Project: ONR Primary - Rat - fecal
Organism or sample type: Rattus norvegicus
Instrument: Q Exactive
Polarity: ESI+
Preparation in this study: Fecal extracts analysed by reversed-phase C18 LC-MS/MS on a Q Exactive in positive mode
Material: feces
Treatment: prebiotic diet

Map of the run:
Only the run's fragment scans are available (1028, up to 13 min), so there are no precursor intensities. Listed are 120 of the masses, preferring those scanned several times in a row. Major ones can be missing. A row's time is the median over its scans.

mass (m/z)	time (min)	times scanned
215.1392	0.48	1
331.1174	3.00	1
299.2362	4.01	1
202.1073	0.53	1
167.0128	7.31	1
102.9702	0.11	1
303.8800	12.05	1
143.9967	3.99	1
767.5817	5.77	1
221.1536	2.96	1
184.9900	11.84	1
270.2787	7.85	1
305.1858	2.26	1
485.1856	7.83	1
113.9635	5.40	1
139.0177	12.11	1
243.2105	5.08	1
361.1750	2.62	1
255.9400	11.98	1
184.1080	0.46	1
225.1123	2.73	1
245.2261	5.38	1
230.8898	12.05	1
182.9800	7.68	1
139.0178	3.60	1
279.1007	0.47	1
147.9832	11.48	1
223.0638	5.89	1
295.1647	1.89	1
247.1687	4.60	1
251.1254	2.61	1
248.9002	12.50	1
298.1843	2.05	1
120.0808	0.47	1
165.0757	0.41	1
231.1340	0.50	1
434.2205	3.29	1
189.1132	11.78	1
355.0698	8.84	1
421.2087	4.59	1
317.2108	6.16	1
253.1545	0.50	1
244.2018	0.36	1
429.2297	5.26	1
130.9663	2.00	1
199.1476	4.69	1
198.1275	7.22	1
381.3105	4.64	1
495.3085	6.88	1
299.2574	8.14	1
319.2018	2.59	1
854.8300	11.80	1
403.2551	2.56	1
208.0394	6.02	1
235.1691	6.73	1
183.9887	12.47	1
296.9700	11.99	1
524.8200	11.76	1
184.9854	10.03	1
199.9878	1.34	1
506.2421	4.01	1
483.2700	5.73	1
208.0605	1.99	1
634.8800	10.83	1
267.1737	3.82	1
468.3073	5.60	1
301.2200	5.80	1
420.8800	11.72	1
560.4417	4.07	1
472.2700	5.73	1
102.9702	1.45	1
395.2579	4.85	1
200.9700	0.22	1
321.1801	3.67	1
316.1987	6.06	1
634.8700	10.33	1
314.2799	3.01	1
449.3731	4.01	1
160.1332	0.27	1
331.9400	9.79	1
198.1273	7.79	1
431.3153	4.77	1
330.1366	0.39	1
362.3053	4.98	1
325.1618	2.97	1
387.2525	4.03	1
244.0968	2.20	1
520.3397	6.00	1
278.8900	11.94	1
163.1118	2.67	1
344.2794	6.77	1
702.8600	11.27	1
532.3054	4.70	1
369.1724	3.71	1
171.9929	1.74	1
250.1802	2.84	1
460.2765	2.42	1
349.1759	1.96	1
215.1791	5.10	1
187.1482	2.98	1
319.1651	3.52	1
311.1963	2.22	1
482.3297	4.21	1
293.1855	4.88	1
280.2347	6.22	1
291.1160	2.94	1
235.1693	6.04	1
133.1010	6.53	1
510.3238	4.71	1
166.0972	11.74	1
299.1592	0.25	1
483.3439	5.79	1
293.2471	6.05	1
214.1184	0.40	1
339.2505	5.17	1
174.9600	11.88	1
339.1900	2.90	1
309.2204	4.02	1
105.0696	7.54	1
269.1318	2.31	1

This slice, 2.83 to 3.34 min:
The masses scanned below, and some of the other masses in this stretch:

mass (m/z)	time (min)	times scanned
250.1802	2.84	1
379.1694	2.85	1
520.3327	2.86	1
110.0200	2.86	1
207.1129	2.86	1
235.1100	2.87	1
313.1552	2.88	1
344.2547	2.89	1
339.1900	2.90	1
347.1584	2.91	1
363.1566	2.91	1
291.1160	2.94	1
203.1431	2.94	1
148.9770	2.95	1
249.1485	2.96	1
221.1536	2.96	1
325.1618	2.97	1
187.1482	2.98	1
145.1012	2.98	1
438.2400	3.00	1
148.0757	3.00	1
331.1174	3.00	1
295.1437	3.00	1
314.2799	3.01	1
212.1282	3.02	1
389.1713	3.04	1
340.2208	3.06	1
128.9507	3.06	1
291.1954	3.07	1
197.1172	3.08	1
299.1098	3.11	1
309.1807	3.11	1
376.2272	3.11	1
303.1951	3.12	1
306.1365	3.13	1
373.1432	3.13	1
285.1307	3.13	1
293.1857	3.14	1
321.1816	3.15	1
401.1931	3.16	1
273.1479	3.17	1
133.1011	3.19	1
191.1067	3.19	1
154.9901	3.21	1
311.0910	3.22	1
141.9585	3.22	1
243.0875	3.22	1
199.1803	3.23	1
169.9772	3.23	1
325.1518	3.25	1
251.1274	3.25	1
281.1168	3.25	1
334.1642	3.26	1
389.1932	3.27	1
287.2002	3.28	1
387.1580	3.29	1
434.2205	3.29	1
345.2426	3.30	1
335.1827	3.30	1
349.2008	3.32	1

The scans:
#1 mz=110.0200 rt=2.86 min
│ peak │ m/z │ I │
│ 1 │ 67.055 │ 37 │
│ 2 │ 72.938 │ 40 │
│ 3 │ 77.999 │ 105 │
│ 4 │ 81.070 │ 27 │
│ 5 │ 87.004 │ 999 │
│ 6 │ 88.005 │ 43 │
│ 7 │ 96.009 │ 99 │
Likely inorganic or metal-containing ion. A better scan would help confirm this. Confidence 0.90.

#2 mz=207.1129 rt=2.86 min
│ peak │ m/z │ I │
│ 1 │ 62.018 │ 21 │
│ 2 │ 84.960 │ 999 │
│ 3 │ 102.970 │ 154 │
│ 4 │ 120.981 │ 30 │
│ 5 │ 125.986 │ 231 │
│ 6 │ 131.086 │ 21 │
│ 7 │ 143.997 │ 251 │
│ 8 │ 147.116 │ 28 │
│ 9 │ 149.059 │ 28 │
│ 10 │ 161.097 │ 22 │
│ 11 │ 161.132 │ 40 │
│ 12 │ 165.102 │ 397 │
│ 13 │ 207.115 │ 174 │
Probably not a sample metabolite as such: calcium adduct ion, CaC5H19N4O2+. Confidence 0.59.

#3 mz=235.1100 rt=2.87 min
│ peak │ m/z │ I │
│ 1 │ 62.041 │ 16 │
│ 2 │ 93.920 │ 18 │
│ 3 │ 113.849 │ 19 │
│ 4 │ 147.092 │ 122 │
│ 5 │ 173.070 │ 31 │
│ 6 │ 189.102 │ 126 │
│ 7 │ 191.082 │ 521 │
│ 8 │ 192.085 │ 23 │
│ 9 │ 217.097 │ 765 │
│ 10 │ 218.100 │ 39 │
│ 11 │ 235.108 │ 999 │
Ion C12H15N2O3+, likely [M+H]+ of C12H14N2O3; structure open. Confidence 0.86.
Peaks: 147.092: C9H11N2+ | 173.070: C10H9N2O+ | 189.102: C11H13N2O+ | 191.082: C10H11N2O2+ | 217.097: C12H13N2O2+ | 235.108: C12H15N2O3+ precursor

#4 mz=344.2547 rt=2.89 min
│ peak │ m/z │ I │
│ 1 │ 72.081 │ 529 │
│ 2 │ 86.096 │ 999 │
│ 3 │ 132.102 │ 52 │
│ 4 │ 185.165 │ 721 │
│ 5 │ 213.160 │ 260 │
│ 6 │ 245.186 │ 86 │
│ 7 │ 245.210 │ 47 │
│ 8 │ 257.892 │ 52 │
Ion C17H34N3O4+, likely [M+H]+ of C17H33N3O4; structure open. Confidence 0.99.
Peaks: 72.081: C4H10N+ | 86.096: C5H12N+ | 132.102: C6H14NO2+ | 185.165: C10H21N2O+ | 213.160: C11H21N2O2+ | 245.186: C12H25N2O3+
Ranked candidates for C17H33N3O4 [M+H]+: Val-Ile-Ile, CCC(C)C(NC(=O)C(NC(=O)C(N)C(C)C)C(C)CC)C(=O)O (0.06) | Val-Ile-Leu, CCC(C)C(NC(=O)C(N)C(C)C)C(=O)NC(CC(C)C)C(=O)O (0.04) | Val-Leu-Ile, CCC(C)C(NC(=O)C(CC(C)C)NC(=O)C(N)C(C)C)C(=O)O (0.03) | something else (0.87)

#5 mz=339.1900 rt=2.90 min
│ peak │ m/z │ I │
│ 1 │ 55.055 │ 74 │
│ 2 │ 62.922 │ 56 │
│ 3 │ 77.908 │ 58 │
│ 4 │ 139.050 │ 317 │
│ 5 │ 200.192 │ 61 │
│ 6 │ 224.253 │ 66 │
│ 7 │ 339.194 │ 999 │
Fragments with one fitting formula: 139.050 C6H7N2O2+, 55.055 C4H7+. Formula: undetermined. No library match.

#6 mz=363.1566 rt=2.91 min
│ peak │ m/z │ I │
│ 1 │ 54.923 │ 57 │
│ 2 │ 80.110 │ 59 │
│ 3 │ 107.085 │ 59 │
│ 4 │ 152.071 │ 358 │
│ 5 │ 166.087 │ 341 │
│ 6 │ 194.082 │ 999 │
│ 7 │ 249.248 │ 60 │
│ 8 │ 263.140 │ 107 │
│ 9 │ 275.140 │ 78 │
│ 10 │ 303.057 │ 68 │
Ion C18H23N2O6+, likely [M+H]+ of C18H22N2O6; structure open. A better scan would help confirm this. Confidence 0.75.
Peaks: 107.085: C8H11+ | 152.071: C8H10NO2+ | 166.087: C9H12NO2+ | 194.082: C10H12NO3+ | 263.140: C14H19N2O3+ | 275.140: C15H19N2O3+

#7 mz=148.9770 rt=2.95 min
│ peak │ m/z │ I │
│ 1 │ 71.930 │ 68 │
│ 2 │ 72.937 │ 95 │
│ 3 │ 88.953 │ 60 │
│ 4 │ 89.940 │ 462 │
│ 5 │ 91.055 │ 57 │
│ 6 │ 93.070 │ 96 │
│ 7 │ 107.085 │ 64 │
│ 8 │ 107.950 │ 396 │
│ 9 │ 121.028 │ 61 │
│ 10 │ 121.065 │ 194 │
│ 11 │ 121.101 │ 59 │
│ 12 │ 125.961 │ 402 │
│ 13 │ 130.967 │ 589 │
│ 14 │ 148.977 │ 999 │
Likely inorganic or metal-containing ion. Confidence 0.80.

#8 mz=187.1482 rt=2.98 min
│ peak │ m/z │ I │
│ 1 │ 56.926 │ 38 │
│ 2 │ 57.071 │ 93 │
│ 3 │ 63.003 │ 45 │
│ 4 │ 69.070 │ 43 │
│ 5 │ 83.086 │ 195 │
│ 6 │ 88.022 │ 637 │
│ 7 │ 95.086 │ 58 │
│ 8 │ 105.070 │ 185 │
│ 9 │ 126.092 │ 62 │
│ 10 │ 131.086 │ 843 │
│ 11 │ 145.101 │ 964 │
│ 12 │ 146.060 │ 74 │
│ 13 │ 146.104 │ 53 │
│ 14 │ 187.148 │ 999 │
Composition C14H19+; not identified further. Confidence 1.00.
Peaks: 57.071: C4H9+ | 69.070: C5H9+ | 83.086: C6H11+ | 95.086: C7H11+ | 105.070: C8H9+ | 131.086: C10H11+ | 145.101: C11H13+ | 187.148: C14H19+ precursor

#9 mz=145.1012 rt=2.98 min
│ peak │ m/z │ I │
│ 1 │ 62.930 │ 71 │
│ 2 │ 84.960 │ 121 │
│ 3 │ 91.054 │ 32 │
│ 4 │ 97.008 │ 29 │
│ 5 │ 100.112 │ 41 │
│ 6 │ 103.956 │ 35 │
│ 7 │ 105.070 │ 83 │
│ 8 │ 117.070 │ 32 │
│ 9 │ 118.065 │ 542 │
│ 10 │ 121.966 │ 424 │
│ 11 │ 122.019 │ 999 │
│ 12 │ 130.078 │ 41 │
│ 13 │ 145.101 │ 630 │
Best ion formula, uncertain: C11H13+. Possibly formed in the source. Much of the strong signal is not assigned to this ion.

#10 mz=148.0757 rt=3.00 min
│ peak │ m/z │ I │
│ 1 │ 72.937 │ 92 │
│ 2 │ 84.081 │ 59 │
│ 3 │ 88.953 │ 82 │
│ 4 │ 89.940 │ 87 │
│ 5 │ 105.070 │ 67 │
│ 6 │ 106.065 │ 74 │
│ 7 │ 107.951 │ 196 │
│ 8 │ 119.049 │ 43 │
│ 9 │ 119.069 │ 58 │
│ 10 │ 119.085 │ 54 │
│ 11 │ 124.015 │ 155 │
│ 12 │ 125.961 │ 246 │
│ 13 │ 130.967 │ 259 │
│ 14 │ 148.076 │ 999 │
Composition C9H10NO+; not identified further.

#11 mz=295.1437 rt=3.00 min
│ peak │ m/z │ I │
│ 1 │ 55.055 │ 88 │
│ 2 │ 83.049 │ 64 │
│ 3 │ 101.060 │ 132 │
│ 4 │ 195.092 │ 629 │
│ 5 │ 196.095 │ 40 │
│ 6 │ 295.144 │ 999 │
[M+H]+ of C18H18N2O2; best candidate, uncertain: 5-(2-phenylbenzimidazol-1-yl)pentanoic acid, O=C(O)CCCCn1c(-c2ccccc2)nc2ccccc21. Confidence 0.62.
Peaks: 55.055: C4H7+ | 83.049: C5H7O+ | 101.060: C5H9O2+ | 195.092: C13H11N2+ | 295.144: C18H19N2O2+ precursor
Ranked candidates for C18H18N2O2 [M+H]+: 5-(2-phenylbenzimidazol-1-yl)pentanoic acid, O=C(O)CCCCn1c(-c2ccccc2)nc2ccccc21 (0.62) | 5-(acridin-9-ylamino)pentanoic acid, O=C(O)CCCCNc1c2ccccc2nc2ccccc12 (0.03) | something else (0.35)

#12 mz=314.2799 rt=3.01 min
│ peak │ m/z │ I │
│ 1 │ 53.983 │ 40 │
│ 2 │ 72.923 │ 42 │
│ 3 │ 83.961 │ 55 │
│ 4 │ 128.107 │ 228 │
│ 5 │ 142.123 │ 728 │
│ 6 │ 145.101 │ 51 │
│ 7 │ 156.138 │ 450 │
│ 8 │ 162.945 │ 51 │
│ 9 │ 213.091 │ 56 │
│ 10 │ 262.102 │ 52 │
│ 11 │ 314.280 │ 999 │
Best ion formula, uncertain: C17H36N3O2+. Confidence 0.63.
Peaks: 128.107: C7H14NO+ | 142.123: C8H16NO+ | 145.101: C11H13+ | 156.138: C9H18NO+ | 314.280: C17H36N3O2+ precursor

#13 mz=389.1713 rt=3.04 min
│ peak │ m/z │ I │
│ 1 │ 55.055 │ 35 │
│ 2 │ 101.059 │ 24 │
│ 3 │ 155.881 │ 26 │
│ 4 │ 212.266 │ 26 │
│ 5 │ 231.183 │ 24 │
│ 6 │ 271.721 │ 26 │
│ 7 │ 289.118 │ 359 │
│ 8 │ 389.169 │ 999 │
Best ion formula, uncertain: C20H25N2O6+. A better scan would help confirm this. Confidence 0.58.
Peaks: 55.055: C4H7+ | 101.059: C5H9O2+ | 289.118: C15H17N2O4+ | 389.169: C20H25N2O6+ precursor

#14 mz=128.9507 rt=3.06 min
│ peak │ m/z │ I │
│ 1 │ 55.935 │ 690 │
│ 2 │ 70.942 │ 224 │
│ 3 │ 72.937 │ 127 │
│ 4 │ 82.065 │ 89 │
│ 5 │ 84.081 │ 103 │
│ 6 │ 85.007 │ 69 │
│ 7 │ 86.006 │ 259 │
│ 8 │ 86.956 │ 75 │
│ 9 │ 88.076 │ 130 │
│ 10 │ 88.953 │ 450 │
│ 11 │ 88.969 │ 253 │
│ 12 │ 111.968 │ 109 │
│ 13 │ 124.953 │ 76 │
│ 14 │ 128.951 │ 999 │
Likely inorganic or metal-containing ion. Confidence 0.80.

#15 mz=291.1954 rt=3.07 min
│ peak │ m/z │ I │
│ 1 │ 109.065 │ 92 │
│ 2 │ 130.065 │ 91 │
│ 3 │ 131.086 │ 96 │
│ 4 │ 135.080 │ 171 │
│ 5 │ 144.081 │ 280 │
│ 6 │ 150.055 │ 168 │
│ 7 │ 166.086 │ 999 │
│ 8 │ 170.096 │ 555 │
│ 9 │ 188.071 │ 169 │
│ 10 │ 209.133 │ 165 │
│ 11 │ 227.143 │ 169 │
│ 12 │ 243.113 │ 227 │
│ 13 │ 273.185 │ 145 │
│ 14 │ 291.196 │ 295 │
Composition C18H27O3+; not identified further. A better scan would help confirm this. Much of the strong signal is not assigned to this ion.

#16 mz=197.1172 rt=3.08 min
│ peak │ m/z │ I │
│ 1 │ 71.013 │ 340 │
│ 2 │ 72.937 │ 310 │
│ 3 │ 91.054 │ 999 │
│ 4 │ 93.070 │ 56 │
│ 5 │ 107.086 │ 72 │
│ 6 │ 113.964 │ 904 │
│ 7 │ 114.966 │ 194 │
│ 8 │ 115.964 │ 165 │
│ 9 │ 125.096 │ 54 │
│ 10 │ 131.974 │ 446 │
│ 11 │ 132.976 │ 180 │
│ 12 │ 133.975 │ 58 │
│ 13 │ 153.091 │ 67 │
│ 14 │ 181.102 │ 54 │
Composition C11H17O3+; not identified further. A better scan would help confirm this. Much of the strong signal is not assigned to this ion.

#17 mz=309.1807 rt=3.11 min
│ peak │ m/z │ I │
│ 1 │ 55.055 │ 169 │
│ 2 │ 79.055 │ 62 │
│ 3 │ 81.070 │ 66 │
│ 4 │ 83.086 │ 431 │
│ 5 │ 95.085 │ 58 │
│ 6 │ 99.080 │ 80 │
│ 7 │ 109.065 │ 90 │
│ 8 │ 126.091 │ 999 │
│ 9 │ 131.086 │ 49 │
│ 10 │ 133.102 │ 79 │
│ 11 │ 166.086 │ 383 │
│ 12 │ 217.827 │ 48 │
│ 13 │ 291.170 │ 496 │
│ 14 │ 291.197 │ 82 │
Best ion formula, uncertain: C16H25N2O4+. The call may need more than this one scan. Confidence 0.60.
Peaks: 55.055: C4H7+ | 79.055: C6H7+ | 81.070: C6H9+ | 83.086: C6H11+ | 95.085: C7H11+ | 99.080: C6H11O+ | 109.065: C7H9O+ | 126.091: C7H12NO+ | 131.086: C10H11+ | 133.102: C10H13+ | 166.086: C9H12NO2+ | 291.170: C16H23N2O3+

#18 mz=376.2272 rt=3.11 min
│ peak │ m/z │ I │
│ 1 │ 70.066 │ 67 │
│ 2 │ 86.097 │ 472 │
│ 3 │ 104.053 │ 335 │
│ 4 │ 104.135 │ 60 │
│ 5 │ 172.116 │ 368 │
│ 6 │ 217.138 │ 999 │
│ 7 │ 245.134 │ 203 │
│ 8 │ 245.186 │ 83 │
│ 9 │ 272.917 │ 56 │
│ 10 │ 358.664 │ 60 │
Ion C17H34N3O4S+, likely [M+H]+ of C17H33N3O4S; structure open. Confidence 0.99.
Peaks: 70.066: C4H8N+ | 86.097: C5H12N+ | 104.053: C4H10NS+ | 172.116: C9H18NS+ | 217.138: C10H21N2OS+ | 245.186: C12H25N2O3+

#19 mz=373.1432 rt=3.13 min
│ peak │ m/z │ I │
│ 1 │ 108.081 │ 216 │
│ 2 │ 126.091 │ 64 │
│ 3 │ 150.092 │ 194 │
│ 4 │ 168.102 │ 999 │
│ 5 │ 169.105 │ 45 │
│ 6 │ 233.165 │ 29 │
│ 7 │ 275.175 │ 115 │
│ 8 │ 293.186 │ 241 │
Losses from the precursor: SO3 to 293.186. Fragments with one fitting formula: 150.092 C9H12NO+, 126.091 C7H12NO+, 108.081 C7H10N+. Candidate ion formulas, none certain: C16H25N2O6S+, score 0.19. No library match.

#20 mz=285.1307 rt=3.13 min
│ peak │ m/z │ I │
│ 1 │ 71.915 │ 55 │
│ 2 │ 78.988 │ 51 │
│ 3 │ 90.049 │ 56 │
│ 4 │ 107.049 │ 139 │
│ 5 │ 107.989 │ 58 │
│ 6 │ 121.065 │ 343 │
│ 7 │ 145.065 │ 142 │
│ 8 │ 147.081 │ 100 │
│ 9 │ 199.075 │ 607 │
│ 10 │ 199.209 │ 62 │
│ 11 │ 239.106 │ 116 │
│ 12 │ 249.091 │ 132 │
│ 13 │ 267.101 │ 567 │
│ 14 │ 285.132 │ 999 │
Probably not a sample metabolite as such: calcium adduct ion, CaC12H25N2OS+. Confidence 0.51.

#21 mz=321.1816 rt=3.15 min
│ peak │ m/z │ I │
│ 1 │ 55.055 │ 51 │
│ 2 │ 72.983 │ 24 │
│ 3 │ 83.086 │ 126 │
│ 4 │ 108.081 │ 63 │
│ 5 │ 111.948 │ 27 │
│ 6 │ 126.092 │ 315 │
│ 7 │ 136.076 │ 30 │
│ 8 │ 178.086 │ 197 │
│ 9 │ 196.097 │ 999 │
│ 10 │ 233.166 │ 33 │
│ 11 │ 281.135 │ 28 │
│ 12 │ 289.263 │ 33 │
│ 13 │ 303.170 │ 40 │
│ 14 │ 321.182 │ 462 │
Best ion formula, uncertain: C17H25N2O4+. Confidence 0.81.
Peaks: 55.055: C4H7+ | 83.086: C6H11+ | 108.081: C7H10N+ | 126.092: C7H12NO+ | 178.086: C10H12NO2+ | 196.097: C10H14NO3+ | 303.170: C17H23N2O3+ | 321.182: C17H25N2O4+ precursor

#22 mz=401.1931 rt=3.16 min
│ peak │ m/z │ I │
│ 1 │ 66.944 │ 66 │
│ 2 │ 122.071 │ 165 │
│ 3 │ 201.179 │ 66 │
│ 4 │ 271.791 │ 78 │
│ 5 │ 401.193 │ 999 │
Best ion formula, uncertain: C21H30NaO6+. A better scan would help confirm this.

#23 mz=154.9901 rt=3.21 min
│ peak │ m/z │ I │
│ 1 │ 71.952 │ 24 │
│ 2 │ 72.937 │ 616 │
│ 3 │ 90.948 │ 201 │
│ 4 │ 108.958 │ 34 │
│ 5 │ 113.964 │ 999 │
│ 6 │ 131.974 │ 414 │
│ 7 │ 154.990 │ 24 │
Likely inorganic or metal-containing ion. Confidence 0.80.

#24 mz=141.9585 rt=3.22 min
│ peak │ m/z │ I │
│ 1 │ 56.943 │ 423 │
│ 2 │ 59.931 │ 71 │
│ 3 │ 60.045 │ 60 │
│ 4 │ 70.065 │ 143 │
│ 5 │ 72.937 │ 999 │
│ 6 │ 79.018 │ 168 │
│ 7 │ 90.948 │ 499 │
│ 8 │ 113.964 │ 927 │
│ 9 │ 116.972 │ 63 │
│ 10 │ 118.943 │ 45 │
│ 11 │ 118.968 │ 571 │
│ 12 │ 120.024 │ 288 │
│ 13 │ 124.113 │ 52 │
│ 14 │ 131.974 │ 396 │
Likely inorganic or metal-containing ion. Confidence 0.80.

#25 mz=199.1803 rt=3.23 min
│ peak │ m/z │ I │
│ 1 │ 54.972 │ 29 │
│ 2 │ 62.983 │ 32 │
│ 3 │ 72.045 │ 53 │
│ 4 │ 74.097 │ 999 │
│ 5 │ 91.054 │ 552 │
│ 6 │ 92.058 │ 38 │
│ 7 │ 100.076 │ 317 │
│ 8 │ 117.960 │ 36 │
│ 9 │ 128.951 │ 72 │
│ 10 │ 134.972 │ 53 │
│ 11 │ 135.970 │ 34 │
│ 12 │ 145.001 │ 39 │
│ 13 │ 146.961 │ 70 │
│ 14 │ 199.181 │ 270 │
Ion C11H23N2O+, likely [M+H]+ of C11H22N2O; structure open. Confidence 0.89. Likely class: Organic carbonic acids and derivatives.
Peaks: 72.045: C3H6NO+ | 74.097: C4H12N+ | 91.054: C7H7+ | 100.076: C5H10NO+ | 199.181: C11H23N2O+ precursor
Ranked candidates for C11H22N2O [M+H]+: 3-cyclohexyl-1,1-diethylurea, CCN(CC)C(=O)NC1CCCCC1 (0.20) | something else (0.80)

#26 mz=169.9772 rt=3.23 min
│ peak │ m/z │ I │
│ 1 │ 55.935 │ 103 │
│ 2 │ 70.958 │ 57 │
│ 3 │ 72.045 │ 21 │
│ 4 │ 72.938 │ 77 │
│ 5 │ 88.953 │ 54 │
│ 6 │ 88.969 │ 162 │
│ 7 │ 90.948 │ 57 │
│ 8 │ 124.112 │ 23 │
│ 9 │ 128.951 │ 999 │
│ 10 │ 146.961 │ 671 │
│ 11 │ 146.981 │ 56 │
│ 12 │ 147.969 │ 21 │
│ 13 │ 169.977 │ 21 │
Likely inorganic or metal-containing ion. Confidence 0.80.

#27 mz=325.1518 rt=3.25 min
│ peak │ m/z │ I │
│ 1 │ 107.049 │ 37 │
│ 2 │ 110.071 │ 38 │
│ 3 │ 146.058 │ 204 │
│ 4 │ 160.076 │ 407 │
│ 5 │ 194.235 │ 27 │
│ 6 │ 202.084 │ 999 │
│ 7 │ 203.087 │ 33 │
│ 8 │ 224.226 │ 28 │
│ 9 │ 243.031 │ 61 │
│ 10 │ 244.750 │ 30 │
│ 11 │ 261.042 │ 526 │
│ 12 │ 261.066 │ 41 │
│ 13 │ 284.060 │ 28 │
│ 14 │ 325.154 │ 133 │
Best ion formula, uncertain: C17H22N2NaO3+. A better scan would help confirm this. Confidence 0.73.
Peaks: 146.058: C7H9NNaO+ | 160.076: C10H10NO+ | 202.084: C10H13NNaO2+ | 325.154: C17H22N2NaO3+ precursor

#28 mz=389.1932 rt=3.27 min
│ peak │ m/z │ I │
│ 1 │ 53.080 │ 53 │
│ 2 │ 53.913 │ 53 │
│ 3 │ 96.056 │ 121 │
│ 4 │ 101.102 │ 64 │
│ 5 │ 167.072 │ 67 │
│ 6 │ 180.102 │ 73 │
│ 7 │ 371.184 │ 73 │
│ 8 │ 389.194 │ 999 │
Best ion formula, uncertain: C20H30NaO6+. A better scan would help confirm this.

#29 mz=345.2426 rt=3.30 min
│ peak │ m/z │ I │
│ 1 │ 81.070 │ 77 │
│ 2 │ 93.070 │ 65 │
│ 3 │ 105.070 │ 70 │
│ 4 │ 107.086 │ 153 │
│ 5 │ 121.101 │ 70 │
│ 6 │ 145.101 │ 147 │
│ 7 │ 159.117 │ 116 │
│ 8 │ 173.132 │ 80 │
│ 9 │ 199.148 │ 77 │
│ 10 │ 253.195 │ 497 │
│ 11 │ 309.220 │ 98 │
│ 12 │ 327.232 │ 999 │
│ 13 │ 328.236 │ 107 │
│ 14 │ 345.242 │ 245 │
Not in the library, but it fragments like androstanedione (CC12CCC3C(CCC4CC(=O)CCC43C)C1CCC2=O) offset by +56.0262 = +C3H4O. 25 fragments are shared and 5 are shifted. Ion C22H33O3+, neutral C22H32O3. The scaffold is a hypothesis.
Peaks: 81.070: C6H9+ | 93.070: C7H9+ | 105.070: C8H9+ | 107.086: C8H11+ | 121.101: C9H13+ | 145.101: C11H13+ | 159.117: C12H15+ | 173.132: C13H17+ | 253.195: C19H25+ | 309.220: C22H29O+ | 327.232: C22H31O2+ | 345.242: C22H33O3+ precursor

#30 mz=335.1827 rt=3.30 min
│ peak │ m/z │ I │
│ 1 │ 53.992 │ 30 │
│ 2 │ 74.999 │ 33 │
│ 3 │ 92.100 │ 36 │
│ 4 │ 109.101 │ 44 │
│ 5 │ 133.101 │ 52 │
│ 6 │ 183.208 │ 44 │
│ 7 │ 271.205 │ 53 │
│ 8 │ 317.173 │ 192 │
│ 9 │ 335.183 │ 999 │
Best ion formula, uncertain: C17H28NaO5+. Confidence 0.83.
Peaks: 109.101: C8H13+ | 133.101: C10H13+ | 317.173: C17H26NaO4+ | 335.183: C17H28NaO5+ precursor

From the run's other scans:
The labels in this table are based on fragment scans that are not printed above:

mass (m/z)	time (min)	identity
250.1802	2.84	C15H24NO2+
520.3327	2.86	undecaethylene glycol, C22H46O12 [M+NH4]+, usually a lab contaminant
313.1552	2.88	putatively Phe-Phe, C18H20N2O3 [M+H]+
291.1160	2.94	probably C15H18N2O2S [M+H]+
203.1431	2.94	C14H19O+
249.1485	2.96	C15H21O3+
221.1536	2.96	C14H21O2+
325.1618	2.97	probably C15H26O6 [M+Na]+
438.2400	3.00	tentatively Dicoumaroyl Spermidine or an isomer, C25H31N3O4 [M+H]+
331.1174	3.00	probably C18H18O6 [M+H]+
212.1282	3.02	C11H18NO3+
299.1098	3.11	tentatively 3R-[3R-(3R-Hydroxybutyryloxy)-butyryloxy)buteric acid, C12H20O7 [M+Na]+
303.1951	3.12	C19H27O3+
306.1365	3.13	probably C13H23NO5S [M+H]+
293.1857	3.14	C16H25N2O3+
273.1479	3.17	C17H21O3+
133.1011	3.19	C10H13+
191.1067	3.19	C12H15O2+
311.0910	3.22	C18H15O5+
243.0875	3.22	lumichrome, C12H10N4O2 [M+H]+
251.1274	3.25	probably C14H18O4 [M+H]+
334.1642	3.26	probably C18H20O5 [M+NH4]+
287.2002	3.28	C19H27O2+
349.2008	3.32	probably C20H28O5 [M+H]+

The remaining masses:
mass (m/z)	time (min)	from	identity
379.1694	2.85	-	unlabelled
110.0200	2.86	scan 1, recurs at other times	probably an inorganic or metal-containing ion (perhaps background, or a peak's tail)
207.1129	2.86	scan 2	probably a calcium adduct ion
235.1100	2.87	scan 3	probably C12H14N2O3 [M+H]+
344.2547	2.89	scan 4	probably C17H33N3O4 [M+H]+
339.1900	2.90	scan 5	unlabelled
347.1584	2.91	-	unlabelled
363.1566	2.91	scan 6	probably C18H22N2O6 [M+H]+
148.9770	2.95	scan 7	probably an inorganic or metal-containing ion
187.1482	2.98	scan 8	C14H19+
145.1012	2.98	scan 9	tentatively C11H13+ (the spectrum may be mixed)
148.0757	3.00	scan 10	probably C9H10NO+
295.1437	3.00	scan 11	tentatively 5-(2-phenylbenzimidazol-1-yl)pentanoic acid, C18H18N2O2 [M+H]+
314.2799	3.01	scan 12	tentatively C17H36N3O2+
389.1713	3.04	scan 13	tentatively C20H25N2O6+
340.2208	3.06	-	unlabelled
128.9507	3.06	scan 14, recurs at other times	probably an inorganic or metal-containing ion (perhaps background, or a peak's tail)
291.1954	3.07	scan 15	probably C18H27O3+ (the spectrum may be mixed)
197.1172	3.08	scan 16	probably C11H17O3+ (the spectrum may be mixed)
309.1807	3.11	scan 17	tentatively C16H25N2O4+
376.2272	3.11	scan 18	probably C17H33N3O4S [M+H]+
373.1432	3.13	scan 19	unlabelled
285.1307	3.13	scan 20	probably a calcium adduct ion
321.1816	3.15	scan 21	tentatively C17H25N2O4+
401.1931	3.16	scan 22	tentatively C21H30NaO6+
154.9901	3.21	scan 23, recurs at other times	probably an inorganic or metal-containing ion (perhaps background, or a peak's tail)
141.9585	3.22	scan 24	probably an inorganic or metal-containing ion
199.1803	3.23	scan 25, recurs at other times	probably C11H22N2O [M+H]+ (perhaps background, or a peak's tail)
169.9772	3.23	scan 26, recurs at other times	probably an inorganic or metal-containing ion (perhaps background, or a peak's tail)
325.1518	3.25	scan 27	tentatively C17H22N2NaO3+
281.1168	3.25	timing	probably [M+H-2H2O]+ of the molecule that gives 334.1642 (C18H20O5)
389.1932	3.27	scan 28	tentatively C20H30NaO6+
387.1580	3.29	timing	probably [M+K]+ of the molecule that gives 349.2008 (C20H28O5)
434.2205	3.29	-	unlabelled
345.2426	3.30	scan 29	C22H33O3+
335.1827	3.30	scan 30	tentatively C17H28NaO5+

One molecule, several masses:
- At 3.26 min, 2 masses probably come from one molecule, C18H20O5: 334.1642 [M+NH4]+ and 281.1168 [M+H-2H2O]+.
- At 3.32 min, 2 masses probably come from one molecule, C20H28O5: 349.2008 [M+H]+ and 387.1580 [M+K]+.